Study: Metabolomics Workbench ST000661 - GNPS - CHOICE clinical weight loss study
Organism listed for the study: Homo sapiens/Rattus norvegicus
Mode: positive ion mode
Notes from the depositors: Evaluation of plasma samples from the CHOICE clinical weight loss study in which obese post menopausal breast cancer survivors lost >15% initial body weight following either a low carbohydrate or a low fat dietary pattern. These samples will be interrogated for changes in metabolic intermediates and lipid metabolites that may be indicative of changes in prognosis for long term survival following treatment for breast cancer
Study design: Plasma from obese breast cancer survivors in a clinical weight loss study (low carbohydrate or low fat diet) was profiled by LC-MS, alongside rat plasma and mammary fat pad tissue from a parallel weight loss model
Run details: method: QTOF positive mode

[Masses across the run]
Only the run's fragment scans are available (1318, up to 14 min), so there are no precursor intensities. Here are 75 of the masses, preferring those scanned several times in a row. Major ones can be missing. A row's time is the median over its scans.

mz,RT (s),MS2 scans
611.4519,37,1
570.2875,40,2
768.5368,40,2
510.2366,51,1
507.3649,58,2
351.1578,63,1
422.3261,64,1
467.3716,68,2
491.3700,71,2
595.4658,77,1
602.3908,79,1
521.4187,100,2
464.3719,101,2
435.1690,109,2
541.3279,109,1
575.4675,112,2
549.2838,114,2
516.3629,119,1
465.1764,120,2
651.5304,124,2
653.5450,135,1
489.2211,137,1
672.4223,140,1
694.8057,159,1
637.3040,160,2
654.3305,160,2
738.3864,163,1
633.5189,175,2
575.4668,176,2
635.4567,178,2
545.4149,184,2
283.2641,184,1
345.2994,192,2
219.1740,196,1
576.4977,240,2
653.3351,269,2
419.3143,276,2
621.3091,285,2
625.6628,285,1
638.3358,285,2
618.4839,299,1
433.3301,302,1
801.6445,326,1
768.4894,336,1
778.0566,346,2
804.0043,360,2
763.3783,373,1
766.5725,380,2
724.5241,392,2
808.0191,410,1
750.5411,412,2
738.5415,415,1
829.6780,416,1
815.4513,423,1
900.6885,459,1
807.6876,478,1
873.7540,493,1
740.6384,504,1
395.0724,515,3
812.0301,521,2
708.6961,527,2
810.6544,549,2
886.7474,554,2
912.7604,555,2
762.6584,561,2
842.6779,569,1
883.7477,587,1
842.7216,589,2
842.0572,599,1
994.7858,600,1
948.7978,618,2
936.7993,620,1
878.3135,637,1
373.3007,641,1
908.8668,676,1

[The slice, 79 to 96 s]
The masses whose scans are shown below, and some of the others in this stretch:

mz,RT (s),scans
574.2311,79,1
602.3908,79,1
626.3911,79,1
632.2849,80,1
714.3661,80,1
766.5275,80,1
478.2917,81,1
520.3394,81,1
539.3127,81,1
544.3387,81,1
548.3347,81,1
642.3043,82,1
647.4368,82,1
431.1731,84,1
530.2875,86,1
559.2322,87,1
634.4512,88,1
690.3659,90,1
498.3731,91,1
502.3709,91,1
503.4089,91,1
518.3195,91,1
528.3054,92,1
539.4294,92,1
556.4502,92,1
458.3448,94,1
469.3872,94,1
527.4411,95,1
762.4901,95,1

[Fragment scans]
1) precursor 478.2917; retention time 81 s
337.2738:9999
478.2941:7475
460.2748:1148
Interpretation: The ion is C23H45NO7P+.
Assigned peaks: 478.2941: C23H45NO7P+ precursor; 337.2738: C21H37O3+

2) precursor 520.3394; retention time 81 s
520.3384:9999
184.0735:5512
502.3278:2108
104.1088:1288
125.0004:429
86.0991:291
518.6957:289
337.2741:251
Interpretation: The ion is C26H51NO7P+.
Assigned peaks: 520.3384: C26H51NO7P+ precursor; 502.3278: C26H49NO6P+ (loss of H2O); 337.2741: C21H37O3+; 184.0735: C5H15NO4P+; 125.0004: C2H6O4P+

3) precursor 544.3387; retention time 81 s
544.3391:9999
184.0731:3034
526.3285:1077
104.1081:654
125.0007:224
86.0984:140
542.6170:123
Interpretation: LPC 20:4, C28H50NO7P, [M+H]+; lysophosphatidylcholine by its class-specific fragments.
Assigned peaks: 544.3391: C28H51NO7P+ precursor; 526.3285: C28H49NO6P+ (loss of H2O); 184.0731: C5H15NO4P+; 125.0007: C2H6O4P+; 104.1081: C5H14NO+

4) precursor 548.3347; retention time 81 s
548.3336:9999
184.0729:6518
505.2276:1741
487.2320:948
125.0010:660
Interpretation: Tentative composition C27H51NO8P+.
Assigned peaks: 548.3336: C27H51NO8P+ precursor; 184.0729: C5H15NO4P+; 125.0010: C2H6O4P+

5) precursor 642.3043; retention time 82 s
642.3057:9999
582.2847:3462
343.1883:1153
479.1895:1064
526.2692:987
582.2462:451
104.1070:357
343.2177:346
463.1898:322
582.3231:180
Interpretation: Tentative composition C38H44NO8+. Another ion of the same compound would help confirm this.

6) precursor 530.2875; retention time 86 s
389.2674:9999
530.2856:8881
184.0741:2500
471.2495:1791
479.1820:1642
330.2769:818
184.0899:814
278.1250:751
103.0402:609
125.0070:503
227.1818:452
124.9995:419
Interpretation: The ion is C26H45NO8P+. Class: Glycerophospholipids.
Assigned peaks: 530.2856: C26H45NO8P+ precursor; 471.2495: C24H40O7P+ (loss of C2H5NO); 389.2674: C24H37O4+; 184.0741: C5H15NO4P+; 124.9995: C2H6O4P+

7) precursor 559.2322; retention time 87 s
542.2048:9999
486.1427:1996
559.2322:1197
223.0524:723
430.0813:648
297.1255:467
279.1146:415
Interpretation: Ranked ion formulas (unconfirmed): C25H39N2O10S+, score 0.10. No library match.

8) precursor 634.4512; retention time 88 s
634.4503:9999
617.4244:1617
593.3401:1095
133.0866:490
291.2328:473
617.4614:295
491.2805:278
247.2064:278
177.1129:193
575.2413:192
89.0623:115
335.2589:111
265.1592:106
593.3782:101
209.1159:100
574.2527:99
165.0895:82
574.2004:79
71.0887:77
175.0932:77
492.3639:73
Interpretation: Tentatively Nonoxynol-9, CCCCCCCCCc1ccc(OCCOCCOCCOCCOCCOCCOCCOCCOCCO)cc1 (C33H60O10, [M+NH4]+). A better scan would help confirm this.
Chance of each structure for C33H60O10 [M+NH4]+: 0.60 Nonoxynol-9, CCCCCCCCCc1ccc(OCCOCCOCCOCCOCCOCCOCCOCCOCCO)cc1; 0.06 CCC(C)CCC(CC)c1ccc(OCCOCCOCCOCCOCCOCCOCCOCCOCCO)cc1; 0.06 CCC(C)CC(C)(CC)c1ccc(OCCOCCOCCOCCOCCOCCOCCOCCOCCO)cc1; 0.03 CCCCCCC(C)(C)c1ccc(OCCOCCOCCOCCOCCOCCOCCOCCOCCO)cc1; 0.25 something else
Assigned peaks: 634.4503: C33H64NO10+ precursor; 617.4244: C33H61O10+ (loss of NH3); 335.2589: C21H35O3+; 291.2328: C19H31O2+; 265.1592: C19H21O+; 247.2064: C17H27O+; 177.1129: C8H17O4+; 133.0866: C6H13O3+

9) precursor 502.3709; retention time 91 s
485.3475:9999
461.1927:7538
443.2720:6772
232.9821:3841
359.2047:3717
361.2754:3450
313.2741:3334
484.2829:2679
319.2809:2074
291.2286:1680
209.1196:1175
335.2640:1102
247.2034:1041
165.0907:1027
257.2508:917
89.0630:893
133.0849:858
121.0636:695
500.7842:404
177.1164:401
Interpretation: Tentatively CCCCCCCCCc1ccc(OCCOCCOCCOCCOCCOCCO)cc1 (C27H48O7, [M+NH4]+).

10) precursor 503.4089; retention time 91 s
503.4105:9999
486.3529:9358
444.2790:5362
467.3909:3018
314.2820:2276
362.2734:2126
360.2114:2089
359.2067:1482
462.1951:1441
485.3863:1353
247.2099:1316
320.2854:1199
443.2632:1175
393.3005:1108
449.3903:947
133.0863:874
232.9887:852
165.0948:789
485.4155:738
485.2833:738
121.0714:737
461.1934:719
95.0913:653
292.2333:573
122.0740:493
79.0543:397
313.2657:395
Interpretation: Mass differences fit 2 H2O to 467.3909. By mass alone: 133.0863 C6H13O3+. No confident formula. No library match.

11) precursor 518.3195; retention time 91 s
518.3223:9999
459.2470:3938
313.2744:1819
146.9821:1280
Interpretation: A weak lead: LPC 16:0, C24H50NO7P, [M+Na]+.
Assigned peaks: 518.3223: C24H50NNaO7P+ precursor; 459.2470: C21H41NaO7P+ (loss of C3H9N); 313.2744: C19H37O3+; 146.9821: C2H5NaO4P+

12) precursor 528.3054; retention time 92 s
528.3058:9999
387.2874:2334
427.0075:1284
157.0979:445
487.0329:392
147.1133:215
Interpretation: LPE 22:5, C27H46NO7P, [M+H]+; lysophosphatidylethanolamine by its class-specific fragments.

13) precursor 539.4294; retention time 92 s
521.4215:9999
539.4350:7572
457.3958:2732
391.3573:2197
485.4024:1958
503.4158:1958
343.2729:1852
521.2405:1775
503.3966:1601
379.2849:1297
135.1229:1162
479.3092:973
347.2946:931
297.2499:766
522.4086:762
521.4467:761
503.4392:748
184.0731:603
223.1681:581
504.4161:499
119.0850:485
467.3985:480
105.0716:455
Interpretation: Tentative composition C32H59O6+.
Chance of each structure for C32H58O6 [M+H]+: 0.20 13,20-dioxodotriacontanedioic acid, O=C(O)CCCCCCCCCCCC(=O)CCCCCCC(=O)CCCCCCCCCCCC(=O)O; 0.80 something else
Assigned peaks: 539.4350: C32H59O6+ precursor; 521.4215: C32H57O5+ (loss of H2O); 485.4024: C32H53O3+ (loss of 3 H2O); 391.3573: C26H47O2+; 379.2849: C23H39O4+; 347.2946: C23H39O2+; 119.0850: C9H11+

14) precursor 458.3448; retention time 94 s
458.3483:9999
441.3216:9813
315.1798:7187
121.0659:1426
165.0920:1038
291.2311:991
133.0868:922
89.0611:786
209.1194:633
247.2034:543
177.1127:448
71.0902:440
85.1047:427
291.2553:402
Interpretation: Likely formula C25H44O6 ([M+NH4]+, ion C25H48NO6+).
Chance of each structure for C25H44O6 [M+NH4]+: 0.50 CCCCCCC(C)(C)c1ccc(OCCOCCOCCOCCOCCO)cc1; 0.06 CCCCCCCCCc1ccc(OCCOCCOCCOCCOCCO)cc1; 0.04 CCC(C)CCC(CC)c1ccc(OCCOCCOCCOCCOCCO)cc1; 0.04 CCCCCC(C)(CC)c1ccc(OCCOCCOCCOCCOCCO)cc1; 0.36 something else
Assigned peaks: 458.3483: C25H48NO6+ precursor; 441.3216: C25H45O6+ (loss of NH3); 315.1798: C16H27O6+; 165.0920: C10H13O2+; 121.0659: C8H9O+

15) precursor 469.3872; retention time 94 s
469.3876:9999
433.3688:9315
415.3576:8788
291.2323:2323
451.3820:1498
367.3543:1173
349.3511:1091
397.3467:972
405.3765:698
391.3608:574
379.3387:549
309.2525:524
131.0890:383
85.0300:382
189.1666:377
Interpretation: Mass differences fit 2 H2O to 433.3688, 3 H2O to 415.3576. Ranked ion formulas (unconfirmed): C28H53O5+, score 0.60. Top candidate: [M+H]+ of C28H52O5. Under C28H53O5+: assigned ions: 433.3688 C28H49O3+, 415.3576 C28H47O2+, 397.3467 C28H45O+. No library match.

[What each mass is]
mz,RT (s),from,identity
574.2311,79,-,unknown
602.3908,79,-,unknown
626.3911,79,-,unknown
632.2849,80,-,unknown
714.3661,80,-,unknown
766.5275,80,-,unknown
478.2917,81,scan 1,C23H45NO7P+
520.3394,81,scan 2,C26H51NO7P+
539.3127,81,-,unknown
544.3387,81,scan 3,"LPC 20:4, C28H50NO7P [M+H]+"
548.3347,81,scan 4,tentatively C27H51NO8P+
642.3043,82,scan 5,tentatively C38H44NO8+
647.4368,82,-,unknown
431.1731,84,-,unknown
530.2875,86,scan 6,C26H45NO8P+
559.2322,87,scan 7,unknown
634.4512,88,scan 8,"tentatively Nonoxynol-9, C33H60O10 [M+NH4]+, usually a lab contaminant"
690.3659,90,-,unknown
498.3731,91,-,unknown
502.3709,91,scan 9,"tentatively CCCCCCCCCc1ccc(OCCOCCOCCOCCOCCOCCO)cc1, C27H48O7 [M+NH4]+, usually a lab contaminant"
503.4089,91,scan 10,unknown
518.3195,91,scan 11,"tentatively LPC 16:0, C24H50NO7P [M+Na]+"
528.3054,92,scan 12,"LPE 22:5, C27H46NO7P [M+H]+"
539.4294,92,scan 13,tentatively C32H59O6+
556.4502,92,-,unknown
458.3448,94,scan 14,probably C25H44O6 [M+NH4]+
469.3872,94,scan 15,unknown
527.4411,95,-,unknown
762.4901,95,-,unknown